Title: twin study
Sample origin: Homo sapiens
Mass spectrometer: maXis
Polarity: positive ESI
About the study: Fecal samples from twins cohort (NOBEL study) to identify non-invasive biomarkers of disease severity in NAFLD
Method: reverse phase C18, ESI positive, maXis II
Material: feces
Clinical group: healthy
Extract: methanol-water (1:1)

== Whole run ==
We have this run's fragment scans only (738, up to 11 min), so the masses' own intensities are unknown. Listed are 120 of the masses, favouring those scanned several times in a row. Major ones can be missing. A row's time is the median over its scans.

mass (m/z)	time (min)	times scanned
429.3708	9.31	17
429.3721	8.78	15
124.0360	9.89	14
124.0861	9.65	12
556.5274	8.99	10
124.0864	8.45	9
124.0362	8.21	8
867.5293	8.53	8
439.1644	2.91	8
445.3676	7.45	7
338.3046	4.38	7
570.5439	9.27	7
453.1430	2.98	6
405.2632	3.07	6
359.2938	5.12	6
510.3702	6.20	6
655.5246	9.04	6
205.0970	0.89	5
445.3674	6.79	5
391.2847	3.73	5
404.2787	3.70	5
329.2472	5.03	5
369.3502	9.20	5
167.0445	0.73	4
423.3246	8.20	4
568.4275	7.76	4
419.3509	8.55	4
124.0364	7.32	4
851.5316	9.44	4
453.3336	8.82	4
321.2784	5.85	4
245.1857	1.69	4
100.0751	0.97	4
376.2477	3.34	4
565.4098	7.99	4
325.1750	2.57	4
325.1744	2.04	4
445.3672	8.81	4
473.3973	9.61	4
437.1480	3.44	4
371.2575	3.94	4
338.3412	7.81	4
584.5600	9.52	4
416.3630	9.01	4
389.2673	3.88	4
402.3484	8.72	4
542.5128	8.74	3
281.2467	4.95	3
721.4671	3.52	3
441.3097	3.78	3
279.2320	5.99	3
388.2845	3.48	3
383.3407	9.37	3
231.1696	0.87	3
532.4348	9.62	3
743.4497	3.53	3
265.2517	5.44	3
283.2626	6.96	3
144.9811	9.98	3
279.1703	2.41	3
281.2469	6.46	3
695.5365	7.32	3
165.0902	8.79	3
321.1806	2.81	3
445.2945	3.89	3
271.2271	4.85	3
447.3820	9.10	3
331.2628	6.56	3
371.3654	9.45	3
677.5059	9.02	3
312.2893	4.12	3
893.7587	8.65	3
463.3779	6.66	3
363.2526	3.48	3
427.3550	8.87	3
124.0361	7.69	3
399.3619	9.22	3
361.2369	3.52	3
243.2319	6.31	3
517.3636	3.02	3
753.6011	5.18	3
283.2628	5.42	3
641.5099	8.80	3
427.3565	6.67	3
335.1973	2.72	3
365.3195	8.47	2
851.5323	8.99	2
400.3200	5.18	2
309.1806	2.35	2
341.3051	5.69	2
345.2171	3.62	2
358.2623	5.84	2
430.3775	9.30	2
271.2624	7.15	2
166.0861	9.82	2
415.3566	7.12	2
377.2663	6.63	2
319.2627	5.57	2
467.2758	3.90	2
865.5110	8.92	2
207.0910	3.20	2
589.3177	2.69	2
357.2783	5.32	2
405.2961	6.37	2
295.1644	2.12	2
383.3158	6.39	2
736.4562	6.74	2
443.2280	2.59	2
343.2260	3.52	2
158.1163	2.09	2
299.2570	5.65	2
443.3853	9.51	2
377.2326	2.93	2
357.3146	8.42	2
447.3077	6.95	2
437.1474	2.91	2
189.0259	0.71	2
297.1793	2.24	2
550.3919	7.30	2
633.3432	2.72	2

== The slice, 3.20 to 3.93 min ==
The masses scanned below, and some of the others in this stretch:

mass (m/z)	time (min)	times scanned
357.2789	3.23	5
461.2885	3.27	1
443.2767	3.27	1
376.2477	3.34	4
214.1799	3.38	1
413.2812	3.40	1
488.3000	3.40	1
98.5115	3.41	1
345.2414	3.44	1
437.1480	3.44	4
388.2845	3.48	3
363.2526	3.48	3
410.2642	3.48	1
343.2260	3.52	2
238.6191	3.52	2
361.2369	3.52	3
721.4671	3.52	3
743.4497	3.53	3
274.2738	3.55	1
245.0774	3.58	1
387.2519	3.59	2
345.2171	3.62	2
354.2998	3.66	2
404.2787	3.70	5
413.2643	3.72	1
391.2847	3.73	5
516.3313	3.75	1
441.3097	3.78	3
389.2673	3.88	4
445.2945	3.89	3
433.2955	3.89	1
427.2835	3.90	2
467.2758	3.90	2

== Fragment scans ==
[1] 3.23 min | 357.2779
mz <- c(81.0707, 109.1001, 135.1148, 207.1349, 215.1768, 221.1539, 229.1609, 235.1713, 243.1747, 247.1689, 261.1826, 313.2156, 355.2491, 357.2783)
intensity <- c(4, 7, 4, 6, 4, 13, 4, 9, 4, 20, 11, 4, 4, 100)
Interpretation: The ion is C24H37O2+.
Annotated peaks: m/z 109.1001 C8H13+; m/z 221.1539 C14H21O2+; m/z 243.1747 C17H23O+; m/z 247.1689 C16H23O2+; m/z 261.1826 C17H25O2+; m/z 313.2156 C21H29O2+; m/z 357.2783 C24H37O2+ (precursor)

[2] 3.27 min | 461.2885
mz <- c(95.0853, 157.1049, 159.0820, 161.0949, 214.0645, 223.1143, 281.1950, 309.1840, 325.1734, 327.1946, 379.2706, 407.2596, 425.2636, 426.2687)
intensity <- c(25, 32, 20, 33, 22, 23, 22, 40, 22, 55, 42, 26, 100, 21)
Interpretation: Small ions: 95.0853 C7H11+.

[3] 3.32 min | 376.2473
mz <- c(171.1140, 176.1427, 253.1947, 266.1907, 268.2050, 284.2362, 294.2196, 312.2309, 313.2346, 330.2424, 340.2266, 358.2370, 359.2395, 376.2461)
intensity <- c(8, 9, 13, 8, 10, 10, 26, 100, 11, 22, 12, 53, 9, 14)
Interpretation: Likely formula C22H33NO4 ([M+H]+, ion C22H34NO4+).
Annotated peaks: m/z 176.1427 C12H18N+; m/z 253.1947 C19H25+; m/z 266.1907 C19H24N+; m/z 268.2050 C19H26N+; m/z 284.2362 C20H30N+; m/z 294.2196 C21H28N+; m/z 312.2309 C21H30NO+; m/z 330.2424 C21H32NO2+; m/z 340.2266 C22H30NO2+; m/z 358.2370 C22H32NO3+; m/z 376.2461 C22H34NO4+ (precursor)

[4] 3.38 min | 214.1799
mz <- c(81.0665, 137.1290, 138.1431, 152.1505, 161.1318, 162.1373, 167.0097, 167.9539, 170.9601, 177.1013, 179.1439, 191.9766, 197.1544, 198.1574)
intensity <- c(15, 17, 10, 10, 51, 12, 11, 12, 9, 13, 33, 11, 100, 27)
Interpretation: The ion is C12H24NO2+.

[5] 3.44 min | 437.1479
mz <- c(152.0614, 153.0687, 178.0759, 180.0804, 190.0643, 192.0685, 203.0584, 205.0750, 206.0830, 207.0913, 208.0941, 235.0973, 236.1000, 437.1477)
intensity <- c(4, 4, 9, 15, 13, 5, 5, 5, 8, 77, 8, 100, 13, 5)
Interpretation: [M+H]+ of Losartan carboxylic acid (C22H21ClN6O2); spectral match. CCCCc1nc(Cl)c(C(=O)O)n1Cc1ccc(-c2ccccc2-c2nn[nH]n2)cc1. Class: Benzenoids / Benzene and substituted derivatives.
Annotated peaks: m/z 153.0687 C12H9+; m/z 180.0804 C13H10N+; m/z 190.0643 C14H8N+; m/z 205.0750 C14H9N2+; m/z 437.1477 C22H22ClN6O2+ (precursor)

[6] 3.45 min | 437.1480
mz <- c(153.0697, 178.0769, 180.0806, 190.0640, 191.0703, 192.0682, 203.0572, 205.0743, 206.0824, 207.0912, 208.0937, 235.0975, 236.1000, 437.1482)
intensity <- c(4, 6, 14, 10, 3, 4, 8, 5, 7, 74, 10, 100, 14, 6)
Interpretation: [M+H]+ of Losartan carboxylic acid (C22H21ClN6O2); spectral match. n1[nH]nnc1-c1ccccc1-c1ccc(Cn2c(CCCC)nc(Cl)c2C(=O)O)cc1 No standard was run, so an isomer is possible. Compound class: Benzenoids > Benzene and substituted derivatives.
Annotated peaks: m/z 153.0697 C12H9+; m/z 180.0806 C13H10N+; m/z 190.0640 C14H8N+; m/z 203.0572 C8H12ClN2O2+ (*n1c(CCCC)nc(Cl)c1C(=O)O); m/z 207.0912 C14H11N2+; m/z 437.1482 C22H22ClN6O2+ (precursor)

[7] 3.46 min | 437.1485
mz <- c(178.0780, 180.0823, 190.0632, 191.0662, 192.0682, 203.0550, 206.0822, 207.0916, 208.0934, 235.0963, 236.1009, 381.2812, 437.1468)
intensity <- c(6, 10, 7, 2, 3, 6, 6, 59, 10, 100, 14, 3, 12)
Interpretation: [M+H]+ of Losartan carboxylic acid (C22H21ClN6O2); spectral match. CCCCc1nc(Cl)c(C(=O)O)n1Cc1ccc(-c2ccccc2-c2nn[nH]n2)cc1 No standard was run, so an isomer is possible. Belongs to Benzenoids / Benzene and substituted derivatives.
Annotated peaks: m/z 203.0550 C9H7N4O2+; m/z 235.0963 C14H11N4+ (*Cc1ccc(-c2ccccc2-c2nn[nH]n2)cc1); m/z 437.1468 C22H22ClN6O2+ (precursor)

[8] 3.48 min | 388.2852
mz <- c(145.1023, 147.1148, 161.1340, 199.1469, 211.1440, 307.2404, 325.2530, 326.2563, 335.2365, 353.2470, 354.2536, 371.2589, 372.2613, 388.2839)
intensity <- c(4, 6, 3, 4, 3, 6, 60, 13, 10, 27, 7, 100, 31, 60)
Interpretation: The ion is C24H38NO3+. Likely class: Steroids and steroid derivatives.
Annotated peaks: m/z 199.1469 C15H19+; m/z 307.2404 C23H31+; m/z 325.2530 C23H33O+; m/z 335.2365 C24H31O+; m/z 353.2470 C24H33O2+; m/z 371.2589 C24H35O3+; m/z 388.2839 C24H38NO3+ (precursor)
Possible structures (probability): 3-Oxo-5beta-chola-7,9(11)-dien-24-oic Acid, CC(CCC(=O)O)C1CCC2C3=CCC4CC(=O)CCC4(C)C3=CCC21C as [M+NH4]+ (0.07); CC(CCC(N)=O)C1CCC2C3CCC4CC(=O)CCC4(C)C3CC(=O)C12C as [M+H]+ (0.06); CC(CCC(=O)O)C1CCC2C3C=CC4C=CCCC4(C)C3CC(=O)C12C as [M+NH4]+ (in silico) (0.05); something else (0.82)

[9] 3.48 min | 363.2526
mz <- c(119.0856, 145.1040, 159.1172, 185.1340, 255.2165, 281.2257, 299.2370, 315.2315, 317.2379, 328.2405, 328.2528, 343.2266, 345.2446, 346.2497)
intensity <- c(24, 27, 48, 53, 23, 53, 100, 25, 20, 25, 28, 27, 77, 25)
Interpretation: The ion is C22H35O4+.

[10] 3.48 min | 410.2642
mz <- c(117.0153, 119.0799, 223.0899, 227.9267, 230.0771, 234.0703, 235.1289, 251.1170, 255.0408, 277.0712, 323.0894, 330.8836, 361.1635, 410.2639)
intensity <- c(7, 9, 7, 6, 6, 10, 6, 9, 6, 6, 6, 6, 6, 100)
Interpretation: The ion is C24H37NNaO3+. Another ion of the same compound would help confirm this.

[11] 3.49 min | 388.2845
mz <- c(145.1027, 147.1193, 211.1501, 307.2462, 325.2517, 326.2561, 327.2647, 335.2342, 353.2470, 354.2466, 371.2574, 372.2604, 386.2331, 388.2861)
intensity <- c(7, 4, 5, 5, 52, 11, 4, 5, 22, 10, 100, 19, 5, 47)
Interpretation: Ranked ion formulas (unconfirmed): C24H38NO3+ 0.92. Under C24H38NO3+: assigned ions: 371.2574 C24H35O3+, 353.2470 C24H33O2+, 335.2342 C24H31O+, 325.2517 C23H33O+. Precursor loses NH3 to 371.2574, H2O + NH3 to 353.2470.

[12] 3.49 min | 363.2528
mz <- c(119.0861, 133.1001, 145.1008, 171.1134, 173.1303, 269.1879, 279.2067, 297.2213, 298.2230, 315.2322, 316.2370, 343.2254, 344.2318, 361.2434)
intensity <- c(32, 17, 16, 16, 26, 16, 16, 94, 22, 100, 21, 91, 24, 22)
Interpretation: The ion is C22H35O4+.

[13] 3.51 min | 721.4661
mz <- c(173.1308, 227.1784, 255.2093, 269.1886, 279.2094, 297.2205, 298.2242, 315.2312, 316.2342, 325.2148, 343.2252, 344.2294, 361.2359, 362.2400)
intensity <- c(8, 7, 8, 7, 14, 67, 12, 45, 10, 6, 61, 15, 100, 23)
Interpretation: Best ion formula, uncertain: C44H65O8+.
Annotated peaks: m/z 173.1308 C13H17+; m/z 227.1784 C17H23+; m/z 255.2093 C19H27+; m/z 269.1886 C19H25O+; m/z 279.2094 C21H27+; m/z 297.2205 C21H29O+; m/z 315.2312 C21H31O2+; m/z 325.2148 C22H29O2+; m/z 343.2252 C22H31O3+; m/z 361.2359 C22H33O4+

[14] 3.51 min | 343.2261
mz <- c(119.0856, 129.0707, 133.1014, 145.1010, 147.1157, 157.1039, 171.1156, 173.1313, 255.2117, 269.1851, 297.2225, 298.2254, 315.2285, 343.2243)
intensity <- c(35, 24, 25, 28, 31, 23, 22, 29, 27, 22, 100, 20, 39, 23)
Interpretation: Best ion formula, uncertain: C22H31O3+. Another ion of the same compound would help confirm this.

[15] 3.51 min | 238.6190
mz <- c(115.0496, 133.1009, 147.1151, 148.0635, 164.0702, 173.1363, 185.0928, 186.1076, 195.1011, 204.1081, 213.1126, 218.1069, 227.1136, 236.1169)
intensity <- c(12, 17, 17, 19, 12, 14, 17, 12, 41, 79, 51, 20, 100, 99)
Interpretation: Unknown.

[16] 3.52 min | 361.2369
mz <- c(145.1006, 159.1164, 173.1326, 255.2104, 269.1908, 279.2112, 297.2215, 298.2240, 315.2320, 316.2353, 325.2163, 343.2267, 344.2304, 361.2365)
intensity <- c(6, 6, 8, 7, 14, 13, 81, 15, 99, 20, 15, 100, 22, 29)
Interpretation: Level 3: related to the [M+H]+ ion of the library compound, C=CC1(C)CC(O)C2(CCC3C(C)(C(=O)O)CCCC3(C)C2=O)C1, with +C2H2 (+26.0157 Da). That gives C22H32O4 ([M+H]+). The link is tentative.
Annotated peaks: m/z 145.1006 C11H13+; m/z 159.1164 C12H15+; m/z 173.1326 C13H17+; m/z 255.2104 C19H27+; m/z 279.2112 C21H27+; m/z 297.2215 C21H29O+; m/z 315.2320 C21H31O2+; m/z 325.2163 C22H29O2+; m/z 343.2267 C22H31O3+; m/z 361.2365 C22H33O4+ (precursor)

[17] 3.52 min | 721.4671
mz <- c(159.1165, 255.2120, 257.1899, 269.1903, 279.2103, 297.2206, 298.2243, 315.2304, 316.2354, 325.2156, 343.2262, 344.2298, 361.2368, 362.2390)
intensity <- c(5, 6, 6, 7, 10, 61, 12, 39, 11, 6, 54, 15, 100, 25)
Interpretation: Elutes with scan 16, and the two masses fit one molecule, C22H32O4, as [M+H]+ there and [2M+H]+ here. That would make the ion C44H65O8+.
Annotated peaks: m/z 159.1165 C12H15+; m/z 257.1899 C18H25O+; m/z 269.1903 C19H25O+; m/z 279.2103 C21H27+; m/z 297.2206 C21H29O+; m/z 315.2304 C21H31O2+; m/z 325.2156 C22H29O2+; m/z 343.2262 C22H31O3+; m/z 361.2368 C22H33O4+

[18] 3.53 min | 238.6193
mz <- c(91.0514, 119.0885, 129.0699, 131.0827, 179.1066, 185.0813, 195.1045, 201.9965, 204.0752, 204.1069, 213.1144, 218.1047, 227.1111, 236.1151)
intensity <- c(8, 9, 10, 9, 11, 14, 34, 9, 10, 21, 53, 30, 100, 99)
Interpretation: Unassigned.

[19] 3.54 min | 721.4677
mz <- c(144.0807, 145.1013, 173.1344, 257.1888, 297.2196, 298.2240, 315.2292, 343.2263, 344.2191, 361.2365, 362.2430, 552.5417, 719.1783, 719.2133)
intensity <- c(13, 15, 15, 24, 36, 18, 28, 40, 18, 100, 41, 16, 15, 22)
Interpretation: Comes out with scan 16, and the two masses fit one molecule, C22H32O4, as [M+H]+ there and [2M+H]+ here. Going by this scan only: The ion at 361.2365 would be the monomer if this is a proton-bound dimer. Small ions: 145.1013 C11H13+, 144.0807 C10H10N+.

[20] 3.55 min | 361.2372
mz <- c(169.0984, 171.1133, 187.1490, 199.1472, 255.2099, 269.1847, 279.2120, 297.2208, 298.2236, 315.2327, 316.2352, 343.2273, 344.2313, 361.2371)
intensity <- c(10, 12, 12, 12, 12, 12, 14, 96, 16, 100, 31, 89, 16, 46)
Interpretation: The ion is C22H33O4+. A better scan would help confirm this.

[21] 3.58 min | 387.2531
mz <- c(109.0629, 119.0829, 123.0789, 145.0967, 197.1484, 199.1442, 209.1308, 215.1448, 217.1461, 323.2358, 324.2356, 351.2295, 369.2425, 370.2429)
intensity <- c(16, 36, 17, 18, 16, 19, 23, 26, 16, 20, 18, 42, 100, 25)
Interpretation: The ion is C24H35O4+. Some main peaks are unassigned, so the spectrum may be mixed.

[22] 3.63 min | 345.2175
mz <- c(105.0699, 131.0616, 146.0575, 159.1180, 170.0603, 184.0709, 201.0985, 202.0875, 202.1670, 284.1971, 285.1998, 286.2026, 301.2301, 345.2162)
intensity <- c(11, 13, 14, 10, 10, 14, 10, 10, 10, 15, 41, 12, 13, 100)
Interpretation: Small ions: 105.0699 C8H9+.

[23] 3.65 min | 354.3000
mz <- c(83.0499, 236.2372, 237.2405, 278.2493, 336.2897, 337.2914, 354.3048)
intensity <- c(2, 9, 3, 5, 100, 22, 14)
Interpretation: Likely formula C21H39NO3 ([M+H]+, ion C21H40NO3+). A better scan would help confirm this.
Annotated peaks: m/z 236.2372 C16H30N+; m/z 336.2897 C21H38NO2+

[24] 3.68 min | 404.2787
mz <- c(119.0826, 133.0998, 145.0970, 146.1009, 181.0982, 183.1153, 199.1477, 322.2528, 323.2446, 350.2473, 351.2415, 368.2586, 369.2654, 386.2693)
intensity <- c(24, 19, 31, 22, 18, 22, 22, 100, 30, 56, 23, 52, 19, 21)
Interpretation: Likely formula C24H37NO4 ([M+H]+, ion C24H38NO4+).
Annotated peaks: m/z 133.0998 C10H13+; m/z 183.1153 C14H15+; m/z 199.1477 C15H19+; m/z 322.2528 C23H32N+; m/z 323.2446 C19H33NO3+•; m/z 350.2473 C24H32NO+; m/z 368.2586 C24H34NO2+; m/z 369.2654 C24H35NO2+•; m/z 386.2693 C24H36NO3+

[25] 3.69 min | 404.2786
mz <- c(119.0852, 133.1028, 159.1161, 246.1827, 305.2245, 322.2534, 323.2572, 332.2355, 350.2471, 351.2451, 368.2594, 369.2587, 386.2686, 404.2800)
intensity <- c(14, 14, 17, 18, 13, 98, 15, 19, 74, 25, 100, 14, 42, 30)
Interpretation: Likely formula C24H37NO4 ([M+H]+, ion C24H38NO4+). Likely class: Steroids and steroid derivatives.
Annotated peaks: m/z 119.0852 C9H11+; m/z 159.1161 C12H15+; m/z 246.1827 C16H24NO+; m/z 305.2245 C23H29+; m/z 322.2534 C23H32N+; m/z 332.2355 C24H30N+; m/z 350.2471 C24H32NO+; m/z 386.2686 C24H36NO3+; m/z 404.2800 C24H38NO4+ (precursor)

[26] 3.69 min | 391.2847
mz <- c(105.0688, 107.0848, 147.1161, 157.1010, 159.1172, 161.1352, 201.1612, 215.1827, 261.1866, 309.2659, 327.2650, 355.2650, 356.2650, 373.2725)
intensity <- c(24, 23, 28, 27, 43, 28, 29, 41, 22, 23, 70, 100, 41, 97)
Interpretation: The ion is C24H39O4+. Likely class: Steroids and steroid derivatives.
Annotated peaks: m/z 105.0688 C8H9+; m/z 107.0848 C8H11+; m/z 147.1161 C11H15+; m/z 157.1010 C12H13+; m/z 159.1172 C12H15+; m/z 327.2650 C23H35O+; m/z 373.2725 C24H37O3+

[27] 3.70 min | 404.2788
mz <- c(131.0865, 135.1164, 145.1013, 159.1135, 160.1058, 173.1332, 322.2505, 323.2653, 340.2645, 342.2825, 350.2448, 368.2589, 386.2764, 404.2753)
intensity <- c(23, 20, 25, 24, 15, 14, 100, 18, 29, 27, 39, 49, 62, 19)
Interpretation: Best ion formula, uncertain: C24H38NO4+.

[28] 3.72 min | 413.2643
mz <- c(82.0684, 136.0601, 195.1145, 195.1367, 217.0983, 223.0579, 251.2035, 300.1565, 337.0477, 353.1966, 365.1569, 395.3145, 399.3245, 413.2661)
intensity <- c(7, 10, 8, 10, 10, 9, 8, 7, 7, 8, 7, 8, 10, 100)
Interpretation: Best ion formula, uncertain: C24H38NaO4+. A better scan would help confirm this.

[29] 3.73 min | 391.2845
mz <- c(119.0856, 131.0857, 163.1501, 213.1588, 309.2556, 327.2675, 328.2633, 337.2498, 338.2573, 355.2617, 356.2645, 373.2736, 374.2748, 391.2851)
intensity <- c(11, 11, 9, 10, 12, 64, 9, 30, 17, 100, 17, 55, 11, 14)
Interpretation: The ion is C24H39O4+. Likely class: Steroids and steroid derivatives.
Annotated peaks: m/z 119.0856 C9H11+; m/z 131.0857 C10H11+; m/z 309.2556 C23H33+; m/z 327.2675 C23H35O+; m/z 337.2498 C24H33O+; m/z 338.2573 C24H34O+•; m/z 355.2617 C24H35O2+; m/z 373.2736 C24H37O3+; m/z 391.2851 C24H39O4+ (precursor)

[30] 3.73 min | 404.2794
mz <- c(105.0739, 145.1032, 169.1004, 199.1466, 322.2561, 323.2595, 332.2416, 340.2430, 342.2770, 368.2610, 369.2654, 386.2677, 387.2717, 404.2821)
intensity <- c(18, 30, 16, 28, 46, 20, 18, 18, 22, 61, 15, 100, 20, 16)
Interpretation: Best ion formula, uncertain: C24H38NO4+.

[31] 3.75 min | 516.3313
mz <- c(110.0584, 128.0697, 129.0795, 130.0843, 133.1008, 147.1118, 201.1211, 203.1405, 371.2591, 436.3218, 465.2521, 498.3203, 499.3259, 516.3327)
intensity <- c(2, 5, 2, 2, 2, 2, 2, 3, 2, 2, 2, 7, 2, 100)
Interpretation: Precursor loses H2O to 498.3203. Small ions: 147.1118 C6H15N2O2+, 133.1008 C10H13+.

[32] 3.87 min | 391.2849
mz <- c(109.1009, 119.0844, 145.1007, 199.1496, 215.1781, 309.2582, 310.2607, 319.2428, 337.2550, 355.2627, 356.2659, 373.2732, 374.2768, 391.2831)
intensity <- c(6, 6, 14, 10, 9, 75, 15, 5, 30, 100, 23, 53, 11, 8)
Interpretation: Neutral formula C24H38O4 ([M+H]+); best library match 12-Ketolithocholic acid, SMILES CC(CCC(=O)O)C1CCC2C3CCC4CC(O)CCC4(C)C3CC(=O)C12C. (Steroids and steroid derivatives).
Annotated peaks: m/z 145.1007 C11H13+; m/z 215.1781 C16H23+; m/z 309.2582 C23H33+; m/z 319.2428 C24H31+; m/z 355.2627 C24H35O2+; m/z 373.2732 C24H37O3+; m/z 391.2831 C24H39O4+ (precursor)

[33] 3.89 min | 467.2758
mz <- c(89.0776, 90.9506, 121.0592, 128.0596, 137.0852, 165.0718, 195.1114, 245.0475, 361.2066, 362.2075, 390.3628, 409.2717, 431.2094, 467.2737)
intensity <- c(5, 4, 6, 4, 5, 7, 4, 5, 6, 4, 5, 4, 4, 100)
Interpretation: The ion is C27H40NaO5+. Another ion of the same compound would help confirm this.

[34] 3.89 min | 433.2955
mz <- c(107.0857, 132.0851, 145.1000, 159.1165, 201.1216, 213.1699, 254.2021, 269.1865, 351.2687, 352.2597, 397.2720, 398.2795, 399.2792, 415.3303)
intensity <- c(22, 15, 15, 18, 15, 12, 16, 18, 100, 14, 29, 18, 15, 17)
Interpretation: Best ion formula, uncertain: C26H41O5+.

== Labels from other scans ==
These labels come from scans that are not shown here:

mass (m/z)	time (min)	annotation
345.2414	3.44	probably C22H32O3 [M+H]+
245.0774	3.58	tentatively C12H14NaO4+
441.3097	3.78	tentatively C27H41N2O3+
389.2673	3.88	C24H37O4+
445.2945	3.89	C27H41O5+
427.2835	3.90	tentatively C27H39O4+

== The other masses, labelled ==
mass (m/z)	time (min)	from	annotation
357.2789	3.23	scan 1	C24H37O2+
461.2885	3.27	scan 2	unlabelled
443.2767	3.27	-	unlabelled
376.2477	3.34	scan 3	probably C22H33NO4 [M+H]+
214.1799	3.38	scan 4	probably C12H24NO2+
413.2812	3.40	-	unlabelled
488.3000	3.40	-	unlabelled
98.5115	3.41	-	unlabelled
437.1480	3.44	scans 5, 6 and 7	putatively Losartan carboxylic acid, C22H21ClN6O2 [M+H]+
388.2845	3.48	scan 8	C24H38NO3+
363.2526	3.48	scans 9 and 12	probably C22H35O4+
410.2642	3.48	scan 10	probably C24H37NNaO3+
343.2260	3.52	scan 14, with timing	probably [M+H-H2O]+ of the molecule that gives 361.2369 (C22H32O4)
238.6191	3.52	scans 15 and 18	unlabelled
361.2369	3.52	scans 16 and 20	probably C22H32O4 [M+H]+
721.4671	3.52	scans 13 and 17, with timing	probably [2M+H]+ of the molecule that gives 361.2369 (C22H32O4)
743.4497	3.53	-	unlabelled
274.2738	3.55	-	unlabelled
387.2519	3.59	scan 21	probably C24H35O4+ (the spectrum may be mixed)
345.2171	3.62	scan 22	unlabelled
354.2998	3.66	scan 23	probably C21H39NO3 [M+H]+
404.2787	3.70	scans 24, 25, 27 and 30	probably C24H37NO4 [M+H]+
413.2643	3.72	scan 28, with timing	probably [M+Na]+ of the molecule that gives 391.2847 (putatively 12-Ketolithocholic acid)
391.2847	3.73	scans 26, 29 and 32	putatively 12-Ketolithocholic acid, C24H38O4 [M+H]+
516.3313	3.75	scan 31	unlabelled
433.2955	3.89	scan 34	tentatively C26H41O5+
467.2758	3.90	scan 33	probably C27H40NaO5+

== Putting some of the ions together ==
- At 3.52 min, 3 masses probably come from one molecule, C22H32O4: 361.2369 [M+H]+, 343.2260 [M+H-H2O]+ and 721.4671 [2M+H]+.
- At 3.73 min, 2 masses probably come from one molecule, putatively 12-Ketolithocholic acid (C24H38O4): 391.2847 [M+H]+ and 413.2643 [M+Na]+.